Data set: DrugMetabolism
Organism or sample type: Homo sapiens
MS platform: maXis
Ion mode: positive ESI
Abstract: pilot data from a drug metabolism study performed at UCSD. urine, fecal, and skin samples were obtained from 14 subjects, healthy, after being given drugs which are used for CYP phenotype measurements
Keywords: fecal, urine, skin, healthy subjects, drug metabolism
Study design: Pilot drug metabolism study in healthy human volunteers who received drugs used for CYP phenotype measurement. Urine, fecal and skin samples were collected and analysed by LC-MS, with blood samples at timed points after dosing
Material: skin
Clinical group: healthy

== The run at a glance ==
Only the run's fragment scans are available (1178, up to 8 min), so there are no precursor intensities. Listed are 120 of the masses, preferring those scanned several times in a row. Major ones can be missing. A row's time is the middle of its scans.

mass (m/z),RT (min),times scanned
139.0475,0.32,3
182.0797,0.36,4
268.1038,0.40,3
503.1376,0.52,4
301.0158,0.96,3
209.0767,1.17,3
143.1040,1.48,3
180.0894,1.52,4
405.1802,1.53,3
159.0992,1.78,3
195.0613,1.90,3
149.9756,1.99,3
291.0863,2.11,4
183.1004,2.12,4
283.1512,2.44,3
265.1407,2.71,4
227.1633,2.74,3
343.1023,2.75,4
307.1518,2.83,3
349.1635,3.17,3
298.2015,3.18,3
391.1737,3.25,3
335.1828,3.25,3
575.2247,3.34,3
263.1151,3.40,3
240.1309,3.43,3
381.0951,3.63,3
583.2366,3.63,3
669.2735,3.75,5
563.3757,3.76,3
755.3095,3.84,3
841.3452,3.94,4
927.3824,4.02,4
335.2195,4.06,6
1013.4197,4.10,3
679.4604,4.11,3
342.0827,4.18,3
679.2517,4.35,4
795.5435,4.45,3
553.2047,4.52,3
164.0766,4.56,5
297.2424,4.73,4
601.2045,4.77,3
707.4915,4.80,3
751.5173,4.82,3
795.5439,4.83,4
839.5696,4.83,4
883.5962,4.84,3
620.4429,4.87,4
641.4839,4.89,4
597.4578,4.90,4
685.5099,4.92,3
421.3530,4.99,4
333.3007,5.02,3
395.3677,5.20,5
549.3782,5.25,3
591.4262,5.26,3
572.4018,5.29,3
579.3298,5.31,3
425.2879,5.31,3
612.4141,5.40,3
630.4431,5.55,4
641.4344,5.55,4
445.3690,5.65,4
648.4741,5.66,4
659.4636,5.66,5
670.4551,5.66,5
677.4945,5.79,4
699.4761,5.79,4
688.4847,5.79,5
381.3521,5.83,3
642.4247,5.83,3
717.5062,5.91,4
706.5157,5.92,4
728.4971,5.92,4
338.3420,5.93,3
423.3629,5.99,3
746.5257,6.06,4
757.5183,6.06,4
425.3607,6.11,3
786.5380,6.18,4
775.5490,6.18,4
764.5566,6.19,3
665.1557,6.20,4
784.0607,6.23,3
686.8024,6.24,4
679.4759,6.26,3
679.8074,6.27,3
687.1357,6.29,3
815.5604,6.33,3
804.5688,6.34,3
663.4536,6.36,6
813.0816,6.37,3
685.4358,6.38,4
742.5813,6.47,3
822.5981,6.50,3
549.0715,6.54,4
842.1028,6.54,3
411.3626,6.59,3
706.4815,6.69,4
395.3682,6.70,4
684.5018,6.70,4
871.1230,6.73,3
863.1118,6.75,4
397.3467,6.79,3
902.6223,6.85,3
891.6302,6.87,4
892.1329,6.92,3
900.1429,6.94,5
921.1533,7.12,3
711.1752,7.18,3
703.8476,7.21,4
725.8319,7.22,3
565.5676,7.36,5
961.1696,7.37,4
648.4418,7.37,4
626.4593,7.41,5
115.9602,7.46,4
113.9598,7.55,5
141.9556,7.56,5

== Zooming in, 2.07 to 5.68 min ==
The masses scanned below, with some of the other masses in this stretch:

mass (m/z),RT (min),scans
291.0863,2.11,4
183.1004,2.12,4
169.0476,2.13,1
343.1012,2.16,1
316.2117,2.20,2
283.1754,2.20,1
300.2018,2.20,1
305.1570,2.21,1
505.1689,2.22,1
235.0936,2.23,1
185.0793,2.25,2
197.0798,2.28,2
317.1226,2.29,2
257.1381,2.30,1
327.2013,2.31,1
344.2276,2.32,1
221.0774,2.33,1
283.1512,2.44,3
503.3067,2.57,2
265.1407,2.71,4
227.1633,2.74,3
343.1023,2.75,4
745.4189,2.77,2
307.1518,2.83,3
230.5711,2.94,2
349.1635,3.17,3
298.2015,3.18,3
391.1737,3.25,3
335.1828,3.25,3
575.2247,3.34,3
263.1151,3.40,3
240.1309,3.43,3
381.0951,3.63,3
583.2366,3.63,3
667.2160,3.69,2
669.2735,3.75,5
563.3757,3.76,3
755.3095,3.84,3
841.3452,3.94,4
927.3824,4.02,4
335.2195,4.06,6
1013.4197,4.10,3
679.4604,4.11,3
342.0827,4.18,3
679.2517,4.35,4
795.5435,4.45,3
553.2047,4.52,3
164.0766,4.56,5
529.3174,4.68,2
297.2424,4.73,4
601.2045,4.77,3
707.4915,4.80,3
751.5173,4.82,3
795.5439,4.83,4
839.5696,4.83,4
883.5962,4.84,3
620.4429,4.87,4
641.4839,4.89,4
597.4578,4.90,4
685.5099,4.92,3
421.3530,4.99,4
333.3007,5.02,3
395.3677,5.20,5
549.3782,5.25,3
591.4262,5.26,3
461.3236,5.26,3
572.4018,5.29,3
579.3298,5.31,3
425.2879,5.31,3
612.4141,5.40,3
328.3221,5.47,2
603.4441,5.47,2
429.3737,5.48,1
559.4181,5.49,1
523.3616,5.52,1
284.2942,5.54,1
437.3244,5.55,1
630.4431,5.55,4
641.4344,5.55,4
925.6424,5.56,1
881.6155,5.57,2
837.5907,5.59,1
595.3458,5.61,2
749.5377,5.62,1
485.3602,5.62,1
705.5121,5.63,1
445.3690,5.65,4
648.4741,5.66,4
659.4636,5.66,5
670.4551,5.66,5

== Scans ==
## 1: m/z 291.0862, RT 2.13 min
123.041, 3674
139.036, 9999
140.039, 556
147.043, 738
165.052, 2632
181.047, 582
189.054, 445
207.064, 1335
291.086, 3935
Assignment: Composition C15H15O6+; not identified further. This scan alone may not settle the call. Some main peaks are unassigned, so the spectrum may be mixed.

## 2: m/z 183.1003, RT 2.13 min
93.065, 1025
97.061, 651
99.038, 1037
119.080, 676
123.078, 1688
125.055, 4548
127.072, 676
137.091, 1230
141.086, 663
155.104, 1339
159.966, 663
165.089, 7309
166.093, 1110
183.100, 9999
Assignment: Ion formula probably C10H15O3+.

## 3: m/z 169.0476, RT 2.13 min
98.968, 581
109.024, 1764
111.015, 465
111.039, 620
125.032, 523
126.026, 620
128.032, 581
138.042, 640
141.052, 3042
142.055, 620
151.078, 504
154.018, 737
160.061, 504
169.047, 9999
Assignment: Composition C8H9O4+; not identified further. This scan alone may not settle the call.

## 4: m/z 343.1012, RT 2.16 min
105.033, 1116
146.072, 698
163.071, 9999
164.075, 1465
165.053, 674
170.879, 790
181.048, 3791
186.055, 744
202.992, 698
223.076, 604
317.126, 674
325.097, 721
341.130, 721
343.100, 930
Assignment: Composition C15H19O9+; not identified further. This scan alone may not settle the call. Some main peaks are unassigned, so the spectrum may be mixed.

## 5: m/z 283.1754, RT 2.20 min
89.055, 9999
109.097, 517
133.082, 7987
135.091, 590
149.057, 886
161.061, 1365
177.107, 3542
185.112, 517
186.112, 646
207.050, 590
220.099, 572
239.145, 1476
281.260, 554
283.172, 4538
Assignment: Composition C12H27O7+; not identified further. This scan alone may not settle the call. Some main peaks are unassigned, so the spectrum may be mixed.

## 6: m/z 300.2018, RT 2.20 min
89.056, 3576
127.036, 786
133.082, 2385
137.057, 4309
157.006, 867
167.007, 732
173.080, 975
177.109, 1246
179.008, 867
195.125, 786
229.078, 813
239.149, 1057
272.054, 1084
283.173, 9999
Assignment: Ion formula probably C12H30NO7+. This ion alone may not settle the call.

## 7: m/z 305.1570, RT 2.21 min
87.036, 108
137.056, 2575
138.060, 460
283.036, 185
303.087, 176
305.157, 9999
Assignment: Tentatively Hexaethylene glycol, OCCOCCOCCOCCOCCOCCO (C12H26O7, [M+Na]+). This ion alone may not settle the call.

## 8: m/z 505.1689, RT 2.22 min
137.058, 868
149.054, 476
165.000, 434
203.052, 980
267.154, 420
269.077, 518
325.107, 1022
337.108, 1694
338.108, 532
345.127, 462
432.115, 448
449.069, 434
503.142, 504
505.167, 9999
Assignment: Ion C23H30NaO11+, likely [M+Na]+ of C23H30O11; structure open. This scan alone may not settle the call.
Candidates for C23H30O11 [M+Na]+, with the chance of each: Hovetrichoside A, COc1cc(C(CO)C(OC2OC(CO)C(O)C(O)C2O)c2ccc(O)c(OC)c2)ccc1O 0.10 | something else 0.90
Peak assignments: 505.167: precursor | 345.127: C17H22NaO6+ (loss of C6H8O5) | 325.107: C10H22NaO10+ (loss of C13H8O) | 267.154: C13H24NaO4+

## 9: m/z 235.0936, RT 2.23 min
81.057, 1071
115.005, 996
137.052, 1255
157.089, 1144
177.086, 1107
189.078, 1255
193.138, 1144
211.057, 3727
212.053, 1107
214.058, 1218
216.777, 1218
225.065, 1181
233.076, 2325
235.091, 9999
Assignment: Ion formula probably C11H16NaO4+. This ion alone may not settle the call.

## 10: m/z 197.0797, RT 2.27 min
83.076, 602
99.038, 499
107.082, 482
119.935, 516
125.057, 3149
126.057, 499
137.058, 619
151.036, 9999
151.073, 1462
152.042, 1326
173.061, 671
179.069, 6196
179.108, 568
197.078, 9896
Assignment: Composition C10H13O4+; not identified further. This scan alone may not settle the call.

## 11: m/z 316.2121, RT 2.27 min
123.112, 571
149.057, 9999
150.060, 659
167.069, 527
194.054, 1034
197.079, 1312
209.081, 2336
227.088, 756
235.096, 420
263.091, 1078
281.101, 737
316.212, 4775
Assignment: Ion formula probably C16H30NO5+. This scan alone may not settle the call. Some main peaks are unassigned, so the spectrum may be mixed.

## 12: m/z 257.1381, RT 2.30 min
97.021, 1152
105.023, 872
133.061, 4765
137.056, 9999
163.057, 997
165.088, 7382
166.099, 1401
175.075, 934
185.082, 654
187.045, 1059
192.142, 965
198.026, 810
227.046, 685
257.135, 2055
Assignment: Ion formula probably C13H21O5+. This scan alone may not settle the call. Some main peaks are unassigned, so the spectrum may be mixed.

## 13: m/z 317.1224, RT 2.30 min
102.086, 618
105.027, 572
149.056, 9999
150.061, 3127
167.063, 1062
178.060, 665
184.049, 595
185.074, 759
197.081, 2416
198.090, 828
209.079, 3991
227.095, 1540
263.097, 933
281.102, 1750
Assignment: Composition C14H21O8+; not identified further. This scan alone may not settle the call. Some main peaks are unassigned, so the spectrum may be mixed.

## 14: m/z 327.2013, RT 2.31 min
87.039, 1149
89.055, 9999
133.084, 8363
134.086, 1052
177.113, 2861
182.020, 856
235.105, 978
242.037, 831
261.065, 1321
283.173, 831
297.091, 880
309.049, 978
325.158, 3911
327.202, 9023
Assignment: Ion formula probably C14H31O8+.

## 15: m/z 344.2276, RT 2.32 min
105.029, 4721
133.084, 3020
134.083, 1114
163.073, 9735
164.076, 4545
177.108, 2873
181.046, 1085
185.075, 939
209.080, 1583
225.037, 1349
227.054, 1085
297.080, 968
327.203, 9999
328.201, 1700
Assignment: Ion formula probably C14H34NO8+. This scan alone may not settle the call. Some main peaks are unassigned, so the spectrum may be mixed.

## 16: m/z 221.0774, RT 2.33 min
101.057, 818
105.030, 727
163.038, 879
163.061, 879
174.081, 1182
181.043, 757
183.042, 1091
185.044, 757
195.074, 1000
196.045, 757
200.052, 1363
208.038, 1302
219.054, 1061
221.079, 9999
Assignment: Ion formula probably C10H14NaO4+. This ion alone may not settle the call.

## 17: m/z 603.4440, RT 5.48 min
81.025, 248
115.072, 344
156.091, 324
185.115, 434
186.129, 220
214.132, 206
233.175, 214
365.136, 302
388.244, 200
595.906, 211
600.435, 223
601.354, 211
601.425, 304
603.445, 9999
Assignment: Composition C31H64NaO9+; not identified further. This ion alone may not settle the call.

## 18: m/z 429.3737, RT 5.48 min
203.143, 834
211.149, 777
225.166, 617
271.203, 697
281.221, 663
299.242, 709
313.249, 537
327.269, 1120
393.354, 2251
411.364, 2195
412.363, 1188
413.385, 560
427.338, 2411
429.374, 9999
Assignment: Ion formula probably C29H49O2+.

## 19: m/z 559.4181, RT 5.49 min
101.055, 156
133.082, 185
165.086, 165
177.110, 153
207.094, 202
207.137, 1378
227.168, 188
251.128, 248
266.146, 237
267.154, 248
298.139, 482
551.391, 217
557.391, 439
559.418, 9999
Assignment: Composition C29H60NaO8+; not identified further. This ion alone may not settle the call.

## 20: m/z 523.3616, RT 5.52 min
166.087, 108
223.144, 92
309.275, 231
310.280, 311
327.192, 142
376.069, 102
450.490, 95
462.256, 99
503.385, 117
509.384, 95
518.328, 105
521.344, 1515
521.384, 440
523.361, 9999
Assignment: Ion formula probably C28H52NaO7+. This scan alone may not settle the call.

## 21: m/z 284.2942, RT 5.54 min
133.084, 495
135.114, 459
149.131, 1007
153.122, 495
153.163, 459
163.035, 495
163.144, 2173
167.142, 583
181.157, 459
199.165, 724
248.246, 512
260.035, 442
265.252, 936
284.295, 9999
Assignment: Ion formula probably C18H38NO+.

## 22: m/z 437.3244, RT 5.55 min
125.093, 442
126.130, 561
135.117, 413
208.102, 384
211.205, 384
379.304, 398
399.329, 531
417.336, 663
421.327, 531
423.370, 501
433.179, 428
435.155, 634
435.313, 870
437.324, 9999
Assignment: Ion formula probably C24H46NaO5+. This ion alone may not settle the call.

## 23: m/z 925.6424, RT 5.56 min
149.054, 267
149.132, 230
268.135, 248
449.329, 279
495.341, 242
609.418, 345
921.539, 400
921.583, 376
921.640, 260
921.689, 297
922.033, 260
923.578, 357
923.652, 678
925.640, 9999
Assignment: Ion formula probably C46H94NaO16+. This ion alone may not settle the call.

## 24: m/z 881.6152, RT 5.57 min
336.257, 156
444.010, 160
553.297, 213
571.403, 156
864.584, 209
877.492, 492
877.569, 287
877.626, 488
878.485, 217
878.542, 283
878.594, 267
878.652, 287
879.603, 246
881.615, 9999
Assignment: Ion formula probably C44H90NaO15+. This ion alone may not settle the call.

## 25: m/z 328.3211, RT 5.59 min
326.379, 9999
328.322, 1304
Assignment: Ion formula probably C20H42NO2+. This scan alone may not settle the call. Some main peaks are unassigned, so the spectrum may be mixed.

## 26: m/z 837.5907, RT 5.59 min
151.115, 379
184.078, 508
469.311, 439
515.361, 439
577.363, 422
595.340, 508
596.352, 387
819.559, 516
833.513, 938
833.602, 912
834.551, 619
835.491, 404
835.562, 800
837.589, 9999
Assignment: Ion formula probably C42H86NaO14+. This ion alone may not settle the call.

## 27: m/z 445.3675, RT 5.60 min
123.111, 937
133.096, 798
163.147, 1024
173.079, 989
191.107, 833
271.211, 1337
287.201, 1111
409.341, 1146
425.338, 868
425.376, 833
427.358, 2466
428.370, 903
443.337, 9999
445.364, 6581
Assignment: Composition C29H49O3+; not identified further. This scan alone may not settle the call.

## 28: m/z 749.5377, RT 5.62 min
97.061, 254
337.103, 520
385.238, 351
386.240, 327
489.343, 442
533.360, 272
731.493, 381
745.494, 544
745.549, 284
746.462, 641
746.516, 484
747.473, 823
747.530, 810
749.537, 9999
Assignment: Ion formula probably C38H78NaO12+. This ion alone may not settle the call.

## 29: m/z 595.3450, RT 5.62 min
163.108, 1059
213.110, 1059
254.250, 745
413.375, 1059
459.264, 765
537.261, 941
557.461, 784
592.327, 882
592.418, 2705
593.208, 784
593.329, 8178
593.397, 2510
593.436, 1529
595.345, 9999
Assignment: Ion formula probably C30H52NaO10+. This ion alone may not settle the call.

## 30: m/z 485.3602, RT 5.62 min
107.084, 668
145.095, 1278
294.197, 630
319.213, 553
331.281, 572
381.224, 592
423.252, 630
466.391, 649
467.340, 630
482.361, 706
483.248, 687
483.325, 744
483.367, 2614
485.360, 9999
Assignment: Composition C29H50NaO4+; not identified further. This ion alone may not settle the call.

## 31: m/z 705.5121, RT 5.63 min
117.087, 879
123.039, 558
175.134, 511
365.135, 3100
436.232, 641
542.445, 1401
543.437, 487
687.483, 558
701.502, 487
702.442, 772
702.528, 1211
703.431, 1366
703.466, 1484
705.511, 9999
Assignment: Ion formula probably C36H74NaO11+. This ion alone may not settle the call.

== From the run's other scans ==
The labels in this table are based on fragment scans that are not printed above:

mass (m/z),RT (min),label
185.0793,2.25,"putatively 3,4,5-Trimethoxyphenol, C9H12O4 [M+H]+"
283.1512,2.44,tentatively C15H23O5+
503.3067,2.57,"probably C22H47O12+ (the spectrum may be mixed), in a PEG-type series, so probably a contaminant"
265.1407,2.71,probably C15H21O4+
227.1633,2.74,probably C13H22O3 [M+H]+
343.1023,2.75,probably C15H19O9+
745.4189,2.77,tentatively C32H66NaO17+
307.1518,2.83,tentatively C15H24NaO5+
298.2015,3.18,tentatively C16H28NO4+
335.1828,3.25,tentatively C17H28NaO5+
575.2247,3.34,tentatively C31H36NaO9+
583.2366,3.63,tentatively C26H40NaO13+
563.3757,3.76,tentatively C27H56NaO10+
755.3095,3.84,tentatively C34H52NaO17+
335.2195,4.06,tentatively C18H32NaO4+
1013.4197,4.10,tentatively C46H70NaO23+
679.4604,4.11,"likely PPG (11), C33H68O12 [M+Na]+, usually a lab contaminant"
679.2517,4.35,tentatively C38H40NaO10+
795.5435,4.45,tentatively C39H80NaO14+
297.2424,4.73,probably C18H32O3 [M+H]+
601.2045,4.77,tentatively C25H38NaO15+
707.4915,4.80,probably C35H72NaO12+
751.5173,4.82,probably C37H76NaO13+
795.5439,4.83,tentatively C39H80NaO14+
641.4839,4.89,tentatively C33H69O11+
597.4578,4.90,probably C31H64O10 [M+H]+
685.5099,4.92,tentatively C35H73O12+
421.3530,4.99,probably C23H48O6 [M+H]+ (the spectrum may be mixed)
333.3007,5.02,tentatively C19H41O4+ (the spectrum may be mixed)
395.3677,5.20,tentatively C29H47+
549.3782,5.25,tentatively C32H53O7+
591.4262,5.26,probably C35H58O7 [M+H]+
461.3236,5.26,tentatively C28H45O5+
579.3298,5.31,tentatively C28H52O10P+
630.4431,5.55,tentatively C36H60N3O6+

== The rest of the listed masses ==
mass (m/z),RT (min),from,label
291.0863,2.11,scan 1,probably C15H15O6+ (the spectrum may be mixed)
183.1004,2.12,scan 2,tentatively C10H15O3+
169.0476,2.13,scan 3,probably C8H9O4+
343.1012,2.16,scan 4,probably C15H19O9+ (the spectrum may be mixed)
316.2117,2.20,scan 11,tentatively C16H30NO5+ (the spectrum may be mixed)
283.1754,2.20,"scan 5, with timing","probably [M+H]+ of the molecule that gives 305.1570 (tentatively Hexaethylene glycol), usually a lab contaminant"
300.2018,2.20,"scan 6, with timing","probably [M+NH4]+ of the molecule that gives 305.1570 (tentatively Hexaethylene glycol), usually a lab contaminant"
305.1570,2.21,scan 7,"tentatively Hexaethylene glycol, C12H26O7 [M+Na]+, usually a lab contaminant"
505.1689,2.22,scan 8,probably C23H30O11 [M+Na]+
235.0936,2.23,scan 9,tentatively C11H16NaO4+
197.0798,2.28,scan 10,probably C10H13O4+
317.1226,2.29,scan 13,probably C14H21O8+ (the spectrum may be mixed)
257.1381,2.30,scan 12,tentatively C13H21O5+ (the spectrum may be mixed)
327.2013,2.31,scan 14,"tentatively C14H31O8+, in a PEG-type series, so probably a contaminant"
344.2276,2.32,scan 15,tentatively C14H34NO8+ (the spectrum may be mixed)
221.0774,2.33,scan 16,tentatively C10H14NaO4+
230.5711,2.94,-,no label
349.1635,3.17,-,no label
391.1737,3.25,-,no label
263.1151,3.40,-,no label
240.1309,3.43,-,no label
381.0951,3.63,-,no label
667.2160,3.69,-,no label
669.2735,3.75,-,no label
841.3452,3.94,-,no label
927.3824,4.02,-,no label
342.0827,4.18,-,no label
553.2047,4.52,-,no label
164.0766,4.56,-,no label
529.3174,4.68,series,"likely an ethoxylated polymer, in a series with steps of C2H4O"
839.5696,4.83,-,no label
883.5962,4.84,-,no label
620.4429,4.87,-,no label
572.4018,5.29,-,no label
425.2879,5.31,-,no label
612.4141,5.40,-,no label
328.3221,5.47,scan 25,tentatively C20H42NO2+ (the spectrum may be mixed)
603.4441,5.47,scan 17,probably C31H64NaO9+
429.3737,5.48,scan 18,tentatively C29H49O2+
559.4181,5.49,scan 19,probably C29H60NaO8+
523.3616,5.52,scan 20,tentatively C28H52NaO7+
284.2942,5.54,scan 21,tentatively C18H38NO+
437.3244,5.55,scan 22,tentatively C24H46NaO5+
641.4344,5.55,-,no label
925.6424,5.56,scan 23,tentatively C46H94NaO16+
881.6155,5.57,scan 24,tentatively C44H90NaO15+
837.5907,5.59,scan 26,tentatively C42H86NaO14+
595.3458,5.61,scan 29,tentatively C30H52NaO10+
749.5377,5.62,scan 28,tentatively C38H78NaO12+
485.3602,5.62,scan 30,probably C29H50NaO4+
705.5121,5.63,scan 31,tentatively C36H74NaO11+
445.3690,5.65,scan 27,probably C29H49O3+
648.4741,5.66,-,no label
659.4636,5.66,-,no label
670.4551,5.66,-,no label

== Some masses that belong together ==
- At 2.21 min, 3 masses probably come from one molecule, tentatively Hexaethylene glycol (C12H26O7), usually a lab contaminant: 305.1570 [M+Na]+, 283.1754 [M+H]+ and 300.2018 [M+NH4]+.